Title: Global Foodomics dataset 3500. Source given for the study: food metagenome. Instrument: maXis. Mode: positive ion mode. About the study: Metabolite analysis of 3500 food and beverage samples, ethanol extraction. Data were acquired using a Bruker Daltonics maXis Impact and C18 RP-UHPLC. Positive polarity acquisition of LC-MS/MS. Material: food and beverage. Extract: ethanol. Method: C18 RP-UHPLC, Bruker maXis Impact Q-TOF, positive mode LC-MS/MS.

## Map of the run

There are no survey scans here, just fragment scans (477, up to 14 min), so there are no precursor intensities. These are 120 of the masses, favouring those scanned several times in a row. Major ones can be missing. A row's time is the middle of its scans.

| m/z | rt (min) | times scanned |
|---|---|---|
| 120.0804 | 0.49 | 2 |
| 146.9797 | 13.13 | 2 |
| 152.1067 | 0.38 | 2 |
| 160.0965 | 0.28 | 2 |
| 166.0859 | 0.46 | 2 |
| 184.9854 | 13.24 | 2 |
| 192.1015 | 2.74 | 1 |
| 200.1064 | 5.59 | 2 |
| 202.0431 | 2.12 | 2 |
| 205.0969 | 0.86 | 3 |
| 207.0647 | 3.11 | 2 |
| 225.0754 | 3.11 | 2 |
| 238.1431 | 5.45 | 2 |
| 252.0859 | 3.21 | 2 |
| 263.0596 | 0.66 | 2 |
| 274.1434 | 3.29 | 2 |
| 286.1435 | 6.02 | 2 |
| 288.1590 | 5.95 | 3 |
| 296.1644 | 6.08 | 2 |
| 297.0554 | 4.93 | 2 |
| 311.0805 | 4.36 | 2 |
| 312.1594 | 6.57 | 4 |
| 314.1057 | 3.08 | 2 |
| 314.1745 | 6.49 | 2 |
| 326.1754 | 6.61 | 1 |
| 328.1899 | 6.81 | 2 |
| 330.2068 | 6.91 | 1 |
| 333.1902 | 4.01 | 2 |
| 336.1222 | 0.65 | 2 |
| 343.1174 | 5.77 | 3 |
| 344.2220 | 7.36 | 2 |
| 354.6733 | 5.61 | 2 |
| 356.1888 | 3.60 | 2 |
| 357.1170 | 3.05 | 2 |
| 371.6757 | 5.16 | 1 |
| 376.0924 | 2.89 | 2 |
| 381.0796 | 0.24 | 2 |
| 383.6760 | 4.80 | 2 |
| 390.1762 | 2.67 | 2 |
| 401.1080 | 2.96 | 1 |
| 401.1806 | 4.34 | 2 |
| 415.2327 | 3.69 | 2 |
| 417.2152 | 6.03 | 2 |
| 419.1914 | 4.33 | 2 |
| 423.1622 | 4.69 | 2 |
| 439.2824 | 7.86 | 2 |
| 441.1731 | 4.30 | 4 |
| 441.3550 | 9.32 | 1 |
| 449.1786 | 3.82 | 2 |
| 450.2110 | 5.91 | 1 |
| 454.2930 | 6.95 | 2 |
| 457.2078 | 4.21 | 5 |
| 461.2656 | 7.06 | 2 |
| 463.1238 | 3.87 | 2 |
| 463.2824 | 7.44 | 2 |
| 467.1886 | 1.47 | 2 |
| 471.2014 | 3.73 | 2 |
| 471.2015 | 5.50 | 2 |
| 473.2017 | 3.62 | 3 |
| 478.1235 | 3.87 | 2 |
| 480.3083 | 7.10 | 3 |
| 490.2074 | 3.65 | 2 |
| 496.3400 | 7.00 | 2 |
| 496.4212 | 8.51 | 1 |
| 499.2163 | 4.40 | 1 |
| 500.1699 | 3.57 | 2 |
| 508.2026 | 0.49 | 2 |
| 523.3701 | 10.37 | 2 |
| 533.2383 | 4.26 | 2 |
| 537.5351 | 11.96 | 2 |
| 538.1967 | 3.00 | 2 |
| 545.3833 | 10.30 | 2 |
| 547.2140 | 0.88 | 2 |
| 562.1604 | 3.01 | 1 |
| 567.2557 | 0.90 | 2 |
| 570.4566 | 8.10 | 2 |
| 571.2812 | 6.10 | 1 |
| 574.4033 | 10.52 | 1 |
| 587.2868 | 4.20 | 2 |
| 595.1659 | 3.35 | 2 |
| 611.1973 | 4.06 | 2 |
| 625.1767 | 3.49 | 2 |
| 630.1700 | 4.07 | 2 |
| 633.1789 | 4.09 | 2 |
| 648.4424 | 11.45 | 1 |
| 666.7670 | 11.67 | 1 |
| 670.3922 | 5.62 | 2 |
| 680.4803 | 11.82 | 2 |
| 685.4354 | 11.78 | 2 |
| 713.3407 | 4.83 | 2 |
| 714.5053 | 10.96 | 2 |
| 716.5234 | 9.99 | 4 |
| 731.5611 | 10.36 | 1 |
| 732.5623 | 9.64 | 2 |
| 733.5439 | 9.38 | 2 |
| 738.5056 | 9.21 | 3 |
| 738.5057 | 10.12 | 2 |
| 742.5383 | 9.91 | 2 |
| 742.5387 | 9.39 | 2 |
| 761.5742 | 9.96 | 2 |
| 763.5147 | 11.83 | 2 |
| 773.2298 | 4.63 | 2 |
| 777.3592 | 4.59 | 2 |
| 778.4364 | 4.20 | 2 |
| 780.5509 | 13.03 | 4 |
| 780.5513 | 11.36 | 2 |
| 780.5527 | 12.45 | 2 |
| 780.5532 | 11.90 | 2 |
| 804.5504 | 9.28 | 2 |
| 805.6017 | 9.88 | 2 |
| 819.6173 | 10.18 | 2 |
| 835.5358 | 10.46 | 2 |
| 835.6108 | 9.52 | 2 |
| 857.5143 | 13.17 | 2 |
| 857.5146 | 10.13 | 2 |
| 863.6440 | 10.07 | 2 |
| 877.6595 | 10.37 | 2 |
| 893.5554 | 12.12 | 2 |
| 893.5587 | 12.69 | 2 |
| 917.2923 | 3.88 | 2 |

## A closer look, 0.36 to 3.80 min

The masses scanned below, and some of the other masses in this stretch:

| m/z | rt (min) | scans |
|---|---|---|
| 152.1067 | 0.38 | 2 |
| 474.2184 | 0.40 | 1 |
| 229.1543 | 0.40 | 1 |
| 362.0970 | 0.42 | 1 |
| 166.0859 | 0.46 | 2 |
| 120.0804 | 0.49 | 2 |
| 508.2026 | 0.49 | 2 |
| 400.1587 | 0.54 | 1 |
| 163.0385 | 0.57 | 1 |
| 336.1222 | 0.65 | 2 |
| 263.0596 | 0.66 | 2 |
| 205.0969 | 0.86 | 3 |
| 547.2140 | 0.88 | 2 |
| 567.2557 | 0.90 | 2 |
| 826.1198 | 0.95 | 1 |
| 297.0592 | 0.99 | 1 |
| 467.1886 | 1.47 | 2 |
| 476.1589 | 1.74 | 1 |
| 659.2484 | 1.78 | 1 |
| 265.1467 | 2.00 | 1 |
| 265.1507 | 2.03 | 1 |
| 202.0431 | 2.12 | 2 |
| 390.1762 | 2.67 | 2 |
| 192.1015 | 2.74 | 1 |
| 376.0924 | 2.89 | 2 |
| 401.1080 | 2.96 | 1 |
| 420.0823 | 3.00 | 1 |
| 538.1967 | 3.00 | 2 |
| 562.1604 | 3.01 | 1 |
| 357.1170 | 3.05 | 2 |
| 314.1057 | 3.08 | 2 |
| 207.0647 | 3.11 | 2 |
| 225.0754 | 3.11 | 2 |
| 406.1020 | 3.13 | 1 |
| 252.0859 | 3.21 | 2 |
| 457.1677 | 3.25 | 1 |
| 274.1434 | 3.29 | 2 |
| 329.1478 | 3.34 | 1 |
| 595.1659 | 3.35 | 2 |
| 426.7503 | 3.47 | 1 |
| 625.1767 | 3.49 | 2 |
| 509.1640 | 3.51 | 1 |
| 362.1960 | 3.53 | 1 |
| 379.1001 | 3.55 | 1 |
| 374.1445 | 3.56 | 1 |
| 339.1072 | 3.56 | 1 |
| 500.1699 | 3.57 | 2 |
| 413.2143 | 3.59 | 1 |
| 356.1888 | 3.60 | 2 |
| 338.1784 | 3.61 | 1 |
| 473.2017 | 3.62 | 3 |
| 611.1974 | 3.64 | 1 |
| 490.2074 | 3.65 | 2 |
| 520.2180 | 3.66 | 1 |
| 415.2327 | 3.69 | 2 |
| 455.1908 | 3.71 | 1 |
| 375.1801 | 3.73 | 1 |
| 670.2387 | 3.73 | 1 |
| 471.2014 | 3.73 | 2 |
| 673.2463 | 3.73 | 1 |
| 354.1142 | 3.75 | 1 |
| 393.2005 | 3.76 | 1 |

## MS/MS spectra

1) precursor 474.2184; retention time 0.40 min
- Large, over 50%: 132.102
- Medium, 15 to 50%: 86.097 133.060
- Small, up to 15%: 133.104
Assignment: Composition C19H32N5O9+; not identified further. (p = 0.92). Likely class: Polypeptides. This scan alone may not settle the call.
Peak formulas, by exact mass:
  m/z 132.102 C6H14NO2+
  m/z 133.060 C4H9N2O3+

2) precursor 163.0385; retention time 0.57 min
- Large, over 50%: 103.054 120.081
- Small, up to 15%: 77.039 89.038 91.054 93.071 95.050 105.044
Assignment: Small ions: 105.044 C6H5N2+, 103.054 C8H7+, 95.050 C6H7O+, 91.054 C7H7+, 89.038 C7H5+.

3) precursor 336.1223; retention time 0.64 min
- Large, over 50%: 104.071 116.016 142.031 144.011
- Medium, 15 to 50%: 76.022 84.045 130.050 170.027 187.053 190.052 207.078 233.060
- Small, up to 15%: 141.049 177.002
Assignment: Likely Glutathione ethyl ester, CCOC(=O)CNC(=O)C(CS)NC(=O)CCC(N)C(=O)O or a close isomer (C12H21N3O6S, [M+H]+). (p = 0.77). Likely class: Carboxylic acids and derivatives.
Peak formulas, by exact mass:
  m/z 76.022 C2H6NS+
  m/z 84.045 C4H6NO+
  m/z 104.071 C4H10NO2+
  m/z 116.016 C4H6NOS+
  m/z 130.050 C5H8NO3+
  m/z 142.031 C6H8NOS+ (C6H14N2O5 lost)
  m/z 144.011 C5H6NO2S+ (C7H16N2O4 lost)
  m/z 170.027 C7H8NO2S+ (C5H14N2O4 lost)
  m/z 177.002 C3H3N3O6+•
  m/z 187.053 C7H11N2O2S+ (C5H11NO4 lost)
  m/z 190.052 C7H12NO3S+ (C5H10N2O3 lost)
  m/z 233.060 C11H11N3OS+•

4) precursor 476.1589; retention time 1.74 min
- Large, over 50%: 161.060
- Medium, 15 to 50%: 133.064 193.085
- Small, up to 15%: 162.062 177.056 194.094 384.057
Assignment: Tentative composition C20H30NO10S+.

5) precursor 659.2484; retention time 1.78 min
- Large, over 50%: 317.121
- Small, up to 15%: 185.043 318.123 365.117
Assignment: C28H44NaO16+; most likely C28H44O16 as [M+Na]+. No structure assigned. (p = 0.80).
Peak formulas, by exact mass:
  m/z 185.043 C8H9O5+

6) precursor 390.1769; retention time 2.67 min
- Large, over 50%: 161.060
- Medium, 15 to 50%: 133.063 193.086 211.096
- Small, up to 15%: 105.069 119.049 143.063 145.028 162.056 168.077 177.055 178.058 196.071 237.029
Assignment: Likely Syringin, COc1cc(C=CCO)cc(OC)c1OC1OC(CO)C(O)C(O)C1O or a close isomer (C17H24O9, [M+NH4]+). (p = 0.82). Likely class: Organooxygen compounds.
Peak formulas, by exact mass:
  m/z 105.069 C8H9+
  m/z 119.049 C8H7O+
  m/z 145.028 C9H5O2+
  m/z 161.060 C10H9O2+
  m/z 177.055 C10H9O3+
  m/z 193.086 C11H13O3+ (C6H15NO6 lost)
  m/z 211.096 C11H15O4+ (C6H13NO5 lost)

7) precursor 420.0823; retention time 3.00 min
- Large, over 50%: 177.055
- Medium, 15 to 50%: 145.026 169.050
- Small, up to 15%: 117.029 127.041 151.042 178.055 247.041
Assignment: Candidate ion formulas, none certain: C19H13F3N3O5+, score 0.48.

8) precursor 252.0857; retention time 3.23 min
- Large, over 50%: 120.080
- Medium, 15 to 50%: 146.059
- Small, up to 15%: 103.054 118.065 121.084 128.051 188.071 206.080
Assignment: [M+H]+ of C12H13NO5; best candidate, uncertain: n-carboxyacetyl-d-phenylalanine, O=C(O)CC(=O)NC(Cc1ccccc1)C(=O)O. (p = 0.52).
Peak formulas, by exact mass:
  m/z 103.054 C8H7+ (C4H7NO5 lost)
  m/z 118.065 C8H8N+ (C4H6O5 lost)
  m/z 120.080 C8H10N+ (C4H4O5 lost)
  m/z 146.059 C9H8NO+ (C3H6O4 lost)
  m/z 188.071 C11H10NO2+ (CH2O2 + H2O lost)
  m/z 206.080 C11H12NO3+ (CH2O2 lost)
Chance of each structure for C12H13NO5 [M+H]+:
  n-carboxyacetyl-d-phenylalanine, O=C(O)CC(=O)NC(Cc1ccccc1)C(=O)O (0.52)
  not listed (0.48)

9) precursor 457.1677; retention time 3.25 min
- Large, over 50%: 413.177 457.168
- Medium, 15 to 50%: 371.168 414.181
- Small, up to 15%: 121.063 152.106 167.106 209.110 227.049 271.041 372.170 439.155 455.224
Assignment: C19H30NaO11+; most likely C19H30O11 as [M+Na]+. No structure assigned. (p = 0.86).
Peak formulas, by exact mass:
  m/z 121.063 C6H10NaO+
  m/z 167.106 C10H15O2+
  m/z 271.041 C9H12NaO8+ (C10H18O3 lost)
  m/z 413.177 C18H30NaO9+ (CO2 lost)
  m/z 439.155 C19H28NaO10+ (H2O lost)
  m/z 457.168 C19H30NaO11+ (precursor)

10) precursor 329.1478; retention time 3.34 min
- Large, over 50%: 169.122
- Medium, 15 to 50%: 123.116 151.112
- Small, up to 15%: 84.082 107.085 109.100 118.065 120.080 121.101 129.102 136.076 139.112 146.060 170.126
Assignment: Small ions: 169.122 C10H17O2+, 139.112 C9H15O+, 136.076 C8H10NO+, 123.116 C9H15+, 121.101 C9H13+, 120.080 C8H10N+, 118.065 C8H8N+, 107.085 C8H11+.

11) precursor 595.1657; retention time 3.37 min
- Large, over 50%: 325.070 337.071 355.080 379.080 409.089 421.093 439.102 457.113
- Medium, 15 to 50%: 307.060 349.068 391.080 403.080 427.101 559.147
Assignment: Composition C27H31O15+; not identified further.

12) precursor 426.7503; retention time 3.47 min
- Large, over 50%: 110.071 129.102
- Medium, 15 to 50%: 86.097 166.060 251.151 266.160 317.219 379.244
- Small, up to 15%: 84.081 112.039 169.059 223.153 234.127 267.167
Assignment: Small ions: 129.102 C6H13N2O+, 112.039 C5H6NO2+, 110.071 C5H8N3+, 86.097 C5H12N+, 84.081 C5H10N+. Possible markers: 110.071 (histidine immonium), 86.097 (leucine or isoleucine immonium).

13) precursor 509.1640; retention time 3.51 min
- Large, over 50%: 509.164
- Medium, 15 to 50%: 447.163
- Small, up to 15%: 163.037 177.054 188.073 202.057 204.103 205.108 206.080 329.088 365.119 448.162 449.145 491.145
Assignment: No confident match or formula.

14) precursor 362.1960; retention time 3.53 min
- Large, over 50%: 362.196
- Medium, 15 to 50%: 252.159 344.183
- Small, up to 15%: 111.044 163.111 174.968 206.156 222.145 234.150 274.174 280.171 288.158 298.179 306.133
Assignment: Precursor loses C4H8 to 306.133, CH2O2 + H2O to 298.179. Small ions: 111.044 C6H7O2+.

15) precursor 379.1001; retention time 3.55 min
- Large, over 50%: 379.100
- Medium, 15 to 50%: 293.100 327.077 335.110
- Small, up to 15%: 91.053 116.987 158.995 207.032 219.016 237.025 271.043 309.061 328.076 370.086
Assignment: Tentatively O=C(O)CC(=O)OCC1OC(OCc2ccccc2)C(O)C(O)C1O or a related isomer (C16H20O9, [M+Na]+). (p = 0.67).
Peak formulas, by exact mass:
  m/z 237.025 C7H9O9+ (C9H11Na lost)
  m/z 293.100 C13H18NaO6+ (C3H2O3 lost)
  m/z 309.061 C14H13O8+
  m/z 328.076 C12H17NaO9+•
  m/z 335.110 C15H20NaO7+ (CO2 lost)
  m/z 379.100 C16H20NaO9+ (precursor)

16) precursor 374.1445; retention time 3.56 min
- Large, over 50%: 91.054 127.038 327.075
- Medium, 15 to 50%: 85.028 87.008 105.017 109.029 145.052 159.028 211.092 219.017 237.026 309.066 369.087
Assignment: Elutes with scan 15, and the two masses fit one molecule, C16H20O9, as [M+Na]+ there and [M+NH4]+ here. That would make the ion C16H24NO9+.
Peak formulas, by exact mass:
  m/z 85.028 C4H5O2+
  m/z 87.008 C3H3O3+
  m/z 91.054 C7H7+
  m/z 105.017 C3H5O4+
  m/z 109.029 C6H5O2+
  m/z 127.038 C6H7O3+
  m/z 159.028 C6H7O5+

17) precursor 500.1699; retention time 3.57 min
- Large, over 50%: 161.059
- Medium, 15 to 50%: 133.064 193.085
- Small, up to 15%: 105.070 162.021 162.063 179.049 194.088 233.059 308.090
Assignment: Tentatively S-sinapylglutathione, COc1cc(C=CCSCC(NC(=O)CCC(N)C(=O)O)C(=O)NCC(=O)O)cc(OC)c1O or a related isomer (C21H29N3O9S, [M+H]+). (p = 0.50). Likely class: Carboxylic acids and derivatives.
Peak formulas, by exact mass:
  m/z 105.070 C8H9+
  m/z 133.064 C9H9O+
  m/z 161.059 C10H9O2+
  m/z 162.021 C5H8NO3S+
  m/z 193.085 C11H13O3+
Chance of each structure for C21H29N3O9S [M+H]+:
  S-sinapylglutathione, COc1cc(C=CCSCC(NC(=O)CCC(N)C(=O)O)C(=O)NCC(=O)O)cc(OC)c1O (0.43)
  sinapyl-glutathione, COc1cc(C=CCNC(CCC(=O)NC(CS)C(=O)NCC(=O)O)C(=O)O)cc(OC)c1O (0.06)
  not listed (0.51)

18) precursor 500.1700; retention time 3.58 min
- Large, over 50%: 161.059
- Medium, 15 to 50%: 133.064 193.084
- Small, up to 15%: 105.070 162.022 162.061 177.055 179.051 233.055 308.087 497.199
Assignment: C21H30N3O9S+; most likely C21H29N3O9S as [M+H]+. No structure assigned. (p = 0.97). Likely class: Carboxylic acids and derivatives.
Peak formulas, by exact mass:
  m/z 105.070 C8H9+
  m/z 133.064 C9H9O+
  m/z 161.059 C10H9O2+
  m/z 162.022 C5H8NO3S+
  m/z 179.051 C8H9N3S+•
  m/z 233.055 C11H9N2O4+
  m/z 308.087 C13H14N3O6+ (C8H16O3S lost)
Chance of each structure for C21H29N3O9S [M+H]+:
  S-sinapylglutathione, COc1cc(C=CCSCC(NC(=O)CCC(N)C(=O)O)C(=O)NCC(=O)O)cc(OC)c1O (0.43)
  sinapyl-glutathione, COc1cc(C=CCNC(CCC(=O)NC(CS)C(=O)NCC(=O)O)C(=O)O)cc(OC)c1O (0.06)
  not listed (0.51)

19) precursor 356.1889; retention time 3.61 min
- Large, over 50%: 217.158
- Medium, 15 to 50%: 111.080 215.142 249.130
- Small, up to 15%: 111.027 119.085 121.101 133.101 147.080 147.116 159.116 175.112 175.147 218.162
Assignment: Composition C18H30NO4S+; not identified further. (p = 0.93).
Peak formulas, by exact mass:
  m/z 111.027 C6H7S+
  m/z 111.080 C7H11O+
  m/z 119.085 C9H11+
  m/z 121.101 C9H13+
  m/z 133.101 C10H13+
  m/z 147.080 C10H11O+
  m/z 147.116 C11H15+
  m/z 159.116 C12H15+ (C6H15NO4S lost)
  m/z 175.112 C12H15O+ (C6H15NO3S lost)
  m/z 175.147 C13H19+ (C5H11NO4S lost)
  m/z 215.142 C15H19O+
  m/z 217.158 C15H21O+ (C3H9NO3S lost)
  m/z 249.130 C15H21OS+ (C3H9NO3 lost)

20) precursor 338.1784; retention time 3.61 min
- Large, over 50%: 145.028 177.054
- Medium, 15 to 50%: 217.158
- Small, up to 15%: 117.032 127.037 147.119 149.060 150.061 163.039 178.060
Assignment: Composition C18H28NO3S+; not identified further. This scan alone may not settle the call. (p = 0.95).
Peak formulas, by exact mass:
  m/z 145.028 C9H5O2+
  m/z 147.119 C8H19S+ (C10H9NO3 lost)
  m/z 149.060 C9H9O2+ (C9H19NOS lost)
  m/z 163.039 C9H7O3+ (C9H21NS lost)
  m/z 177.054 C10H9O3+ (C8H19NS lost)
  m/z 217.158 C15H21O+ (C3H7NO2S lost)

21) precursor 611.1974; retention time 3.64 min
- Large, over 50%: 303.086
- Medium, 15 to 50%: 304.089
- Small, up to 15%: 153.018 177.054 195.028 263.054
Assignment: Tentatively Hesperidin, COc1ccc(C2CC(=O)c3c(O)cc(OC4OC(COC5OC(C)C(O)C(O)C5O)C(O)C(O)C4O)cc3O2)cc1O or a related isomer (C28H34O15, [M+H]+). (p = 0.52). Likely class: Flavonoids.
Peak formulas, by exact mass:
  m/z 153.018 C7H5O4+
  m/z 177.054 C10H9O3+
  m/z 195.028 C9H7O5+
  m/z 263.054 C13H11O6+
  m/z 303.086 C16H15O6+

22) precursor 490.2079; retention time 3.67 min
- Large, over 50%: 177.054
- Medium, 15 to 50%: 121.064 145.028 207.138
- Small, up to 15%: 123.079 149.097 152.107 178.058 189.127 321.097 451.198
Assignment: C25H32NO9+; most likely C25H31NO9 as [M+H]+. No structure assigned. (p = 0.92).
Peak formulas, by exact mass:
  m/z 121.064 C8H9O+
  m/z 123.079 C8H11O+
  m/z 145.028 C9H5O2+
  m/z 152.107 C9H14NO+
  m/z 177.054 C10H9O3+
  m/z 189.127 C13H17O+
  m/z 207.138 C13H19O2+
  m/z 321.097 C16H17O7+ (C9H15NO2 lost)
Chance of each structure for C25H31NO9 [M+H]+:
  CNCCc1ccc(OC2OC(COC(=O)C=Cc3ccc(O)c(OC)c3)C(O)C(O)C2O)cc1 (in silico) (0.23)
  not listed (0.77)

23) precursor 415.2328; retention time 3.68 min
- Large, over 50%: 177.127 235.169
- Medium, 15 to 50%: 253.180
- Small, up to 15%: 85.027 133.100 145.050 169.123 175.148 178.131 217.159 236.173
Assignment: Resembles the [M+H-H2O]+ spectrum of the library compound (CC(=O)CCC1=C(C)C(OC2OC(CO)C(O)C(O)C2O)C(O)CC1(C)C, m/z 371.2064); the precursor differs by +C2H4O. That gives C21H35O8+. The formula is firmer than the structure.
Peak formulas, by exact mass:
  m/z 85.027 C4H5O2+
  m/z 145.050 C6H9O4+
  m/z 177.127 C12H17O+
  m/z 217.159 C15H21O+ (C6H14O7 lost)
  m/z 235.169 C15H23O2+ (C6H12O6 lost)
  m/z 253.180 C15H25O3+ (C6H10O5 lost)

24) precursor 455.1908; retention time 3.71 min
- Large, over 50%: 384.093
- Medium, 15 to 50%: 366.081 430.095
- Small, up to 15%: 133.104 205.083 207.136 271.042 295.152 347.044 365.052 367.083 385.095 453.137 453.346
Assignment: Composition C22H31O10+; not identified further. Another ion of the same compound would help confirm this. Some main peaks are unassigned, so the spectrum may be mixed.

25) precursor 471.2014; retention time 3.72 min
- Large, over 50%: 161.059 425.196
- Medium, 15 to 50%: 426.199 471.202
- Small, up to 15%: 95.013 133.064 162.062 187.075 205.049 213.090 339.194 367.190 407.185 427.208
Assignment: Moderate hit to Limonin, CC1(C)OC2CC(=O)OCC23C1CC(=O)C1(C)C3CCC2(C)C(c3ccoc3)OC(=O)C3OC321; C26H30O8 as [M+H]+. The formula is firmer than the structure. Class: Lipids and lipid-like molecules / Prenol lipids.
Peak formulas, by exact mass:
  m/z 95.013 C5H3O2+
  m/z 133.064 C9H9O+
  m/z 161.059 C10H9O2+
  m/z 187.075 C12H11O2+
  m/z 205.049 C11H9O4+
  m/z 213.090 C14H13O2+
  m/z 339.194 C22H27O3+ (C4H4O5 lost)
  m/z 367.190 C23H27O4+ (C3H4O4 lost)
  m/z 407.185 C25H27O5+ (CH2O2 + H2O lost)
  m/z 425.196 C25H29O6+ (CH2O2 lost)
  m/z 427.208 C25H31O6+ (CO2 lost)
  m/z 471.202 C26H31O8+ (precursor)

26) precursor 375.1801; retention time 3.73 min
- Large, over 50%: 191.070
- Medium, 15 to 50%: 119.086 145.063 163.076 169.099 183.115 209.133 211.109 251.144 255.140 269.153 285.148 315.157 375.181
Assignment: Composition C21H27O6+; not identified further. (p = 0.94).
Peak formulas, by exact mass:
  m/z 119.086 C9H11+
  m/z 163.076 C10H11O2+
  m/z 191.070 C11H11O3+ (C10H16O3 lost)
  m/z 251.144 C18H19O+ (C3H8O5 lost)
  m/z 269.153 C18H21O2+ (C3H6O4 lost)
  m/z 285.148 C18H21O3+ (C3H6O3 lost)
  m/z 315.157 C19H23O4+ (C2H4O2 lost)
  m/z 375.181 C21H27O6+ (precursor)

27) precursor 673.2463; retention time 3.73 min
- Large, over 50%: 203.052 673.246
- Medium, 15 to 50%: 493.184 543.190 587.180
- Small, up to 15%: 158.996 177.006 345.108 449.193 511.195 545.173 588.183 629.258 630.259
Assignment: Tentatively CC1(C)OC2CC(=O)OCC23C1CC(=O)C1(C)C3CCC(C)(C(OC2OC(CO)C(O)C(O)C2O)c2ccoc2)C12OC2C(=O)O or a related isomer (C32H42O14, [M+Na]+). (p = 0.52).
Peak formulas, by exact mass:
  m/z 203.052 C6H12NaO6+
  m/z 345.108 C20H18NaO4+
  m/z 493.184 C26H30NaO8+ (C6H12O6 lost)
  m/z 629.258 C31H42NaO12+ (CO2 lost)
  m/z 673.246 C32H42NaO14+ (precursor)

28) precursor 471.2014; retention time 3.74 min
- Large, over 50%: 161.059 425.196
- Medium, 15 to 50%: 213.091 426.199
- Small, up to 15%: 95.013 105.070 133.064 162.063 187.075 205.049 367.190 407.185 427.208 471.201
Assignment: Tentative: Limonin (C26H30O8, [M+H]+), CC1(C)OC2CC(=O)OCC23C1CC(=O)C1(C)C3CCC2(C)C(c3ccoc3)OC(=O)C3OC321, or a close isomer. Compound class: Lipids and lipid-like molecules > Prenol lipids.
Peak formulas, by exact mass:
  m/z 95.013 C5H3O2+
  m/z 105.070 C8H9+
  m/z 133.064 C9H9O+
  m/z 161.059 C10H9O2+
  m/z 187.075 C12H11O2+
  m/z 205.049 C11H9O4+
  m/z 213.091 C14H13O2+
  m/z 367.190 C23H27O4+ (C3H4O4 lost)
  m/z 407.185 C25H27O5+ (CH2O2 + H2O lost)
  m/z 425.196 C25H29O6+ (CH2O2 lost)
  m/z 471.201 C26H31O8+ (precursor)

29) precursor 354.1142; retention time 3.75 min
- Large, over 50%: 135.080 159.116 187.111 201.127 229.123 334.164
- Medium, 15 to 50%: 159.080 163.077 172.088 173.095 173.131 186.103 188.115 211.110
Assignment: Small ions: 173.131 C13H17+, 159.116 C12H15+, 135.080 C9H11O+.

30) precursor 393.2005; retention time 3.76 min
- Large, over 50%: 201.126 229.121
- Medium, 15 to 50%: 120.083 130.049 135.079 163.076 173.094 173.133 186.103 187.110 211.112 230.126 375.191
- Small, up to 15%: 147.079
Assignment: C20H29N2O6+; most likely C20H28N2O6 as [M+H]+. No structure assigned. (p = 0.91).
Peak formulas, by exact mass:
  m/z 130.049 C5H8NO3+
  m/z 135.079 C9H11O+
  m/z 163.076 C10H11O2+
  m/z 186.103 C13H14O+•
  m/z 201.126 C14H17O+ (C6H12N2O5 lost)
  m/z 211.112 C15H15O+ (C5H14N2O5 lost)
  m/z 229.121 C15H17O2+ (C5H12N2O4 lost)
  m/z 375.191 C20H27N2O5+ (H2O lost)
Chance of each structure for C20H28N2O6 [M+H]+:
  CC(C=CC1(O)C(C)=CC(=O)CC1(C)C)=CC(=O)NC(CCC(N)=O)C(=O)O (0.44)
  not listed (0.56)

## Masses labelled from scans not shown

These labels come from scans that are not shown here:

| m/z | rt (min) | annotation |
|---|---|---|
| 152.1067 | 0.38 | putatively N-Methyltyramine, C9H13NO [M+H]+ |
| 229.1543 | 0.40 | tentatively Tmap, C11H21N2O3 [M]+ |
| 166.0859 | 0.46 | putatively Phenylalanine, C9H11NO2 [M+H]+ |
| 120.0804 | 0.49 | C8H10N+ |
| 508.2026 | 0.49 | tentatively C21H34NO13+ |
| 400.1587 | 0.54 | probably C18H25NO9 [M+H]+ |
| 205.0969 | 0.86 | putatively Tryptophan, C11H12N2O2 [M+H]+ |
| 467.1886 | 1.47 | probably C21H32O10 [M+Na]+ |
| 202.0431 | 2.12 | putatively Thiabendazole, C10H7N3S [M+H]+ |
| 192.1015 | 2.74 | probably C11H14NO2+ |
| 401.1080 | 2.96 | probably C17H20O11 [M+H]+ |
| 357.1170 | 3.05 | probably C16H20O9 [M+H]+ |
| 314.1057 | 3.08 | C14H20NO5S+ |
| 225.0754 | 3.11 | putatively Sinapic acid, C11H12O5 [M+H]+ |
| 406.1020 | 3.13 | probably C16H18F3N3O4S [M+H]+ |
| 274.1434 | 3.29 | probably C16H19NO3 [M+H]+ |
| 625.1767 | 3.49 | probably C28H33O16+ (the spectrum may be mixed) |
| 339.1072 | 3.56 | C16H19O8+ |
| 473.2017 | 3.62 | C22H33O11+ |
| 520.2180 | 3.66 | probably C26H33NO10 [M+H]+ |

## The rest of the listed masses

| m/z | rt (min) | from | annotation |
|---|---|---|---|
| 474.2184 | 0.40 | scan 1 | probably C19H32N5O9+ |
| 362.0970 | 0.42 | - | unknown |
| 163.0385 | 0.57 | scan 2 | unknown |
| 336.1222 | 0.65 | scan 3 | likely Glutathione ethyl ester or an isomer, C12H21N3O6S [M+H]+ |
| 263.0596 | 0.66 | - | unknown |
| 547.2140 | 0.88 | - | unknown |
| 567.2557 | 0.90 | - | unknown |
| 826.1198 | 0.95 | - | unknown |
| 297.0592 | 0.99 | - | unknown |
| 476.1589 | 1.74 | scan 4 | tentatively C20H30NO10S+ |
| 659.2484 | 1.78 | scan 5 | probably C28H44O16 [M+Na]+ |
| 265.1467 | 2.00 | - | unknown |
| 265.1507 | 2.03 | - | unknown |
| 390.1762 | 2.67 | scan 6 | likely Syringin or an isomer, C17H24O9 [M+NH4]+ |
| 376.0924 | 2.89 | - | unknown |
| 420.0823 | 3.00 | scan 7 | unknown |
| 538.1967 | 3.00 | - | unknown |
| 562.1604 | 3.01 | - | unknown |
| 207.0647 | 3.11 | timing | probably [M+H-H2O]+ of the molecule that gives 225.0754 (putatively Sinapic acid) |
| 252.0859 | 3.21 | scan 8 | tentatively n-carboxyacetyl-d-phenylalanine, C12H13NO5 [M+H]+ |
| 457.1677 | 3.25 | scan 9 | probably C19H30O11 [M+Na]+ |
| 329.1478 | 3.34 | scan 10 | unknown |
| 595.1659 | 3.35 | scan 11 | probably C27H31O15+ |
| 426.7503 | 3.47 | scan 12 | unknown |
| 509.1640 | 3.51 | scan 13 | unknown |
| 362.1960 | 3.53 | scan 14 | unknown |
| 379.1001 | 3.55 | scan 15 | tentatively O=C(O)CC(=O)OCC1OC(OCc2ccccc2)C(O)C(O)C1O or an isomer, C16H20O9 [M+Na]+ |
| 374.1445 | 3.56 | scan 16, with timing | probably [M+NH4]+ of the molecule that gives 379.1001 (tentatively O=C(O)CC(=O)OCC1OC(OCc2ccccc2)C(O)C(O)C1O or an isomer) |
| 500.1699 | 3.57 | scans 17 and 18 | tentatively S-sinapylglutathione or an isomer, C21H29N3O9S [M+H]+ |
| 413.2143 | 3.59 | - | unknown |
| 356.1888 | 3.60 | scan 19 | C18H30NO4S+ |
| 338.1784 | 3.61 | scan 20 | probably C18H28NO3S+ |
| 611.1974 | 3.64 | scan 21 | tentatively Hesperidin or an isomer, C28H34O15 [M+H]+ |
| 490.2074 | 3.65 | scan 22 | probably C25H31NO9 [M+H]+ |
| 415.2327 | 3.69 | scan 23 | C21H35O8+ |
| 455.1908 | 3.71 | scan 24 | probably C22H31O10+ (the spectrum may be mixed) |
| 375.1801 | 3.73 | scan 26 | C21H27O6+ |
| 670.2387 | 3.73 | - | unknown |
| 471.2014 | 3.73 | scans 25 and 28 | tentatively Limonin or an isomer, C26H30O8 [M+H]+ |
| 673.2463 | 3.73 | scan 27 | tentatively CC1(C)OC2CC(=O)OCC23C1CC(=O)C1(C)C3CCC(C)(C(OC2OC(CO)C(O)C(O)C2O)c2ccoc2)C12OC2C(=O)O or an isomer, C32H42O14 [M+Na]+ |
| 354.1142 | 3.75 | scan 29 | unknown |
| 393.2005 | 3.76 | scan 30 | probably C20H28N2O6 [M+H]+ |

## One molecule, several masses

- At 3.11 min, 2 masses probably come from one molecule, putatively Sinapic acid (C11H12O5): 225.0754 [M+H]+ and 207.0647 [M+H-H2O]+.
- At 3.55 min, 2 masses probably come from one molecule, tentatively O=C(O)CC(=O)OCC1OC(OCc2ccccc2)C(O)C(O)C1O or an isomer (C16H20O9): 379.1001 [M+Na]+ and 374.1445 [M+NH4]+.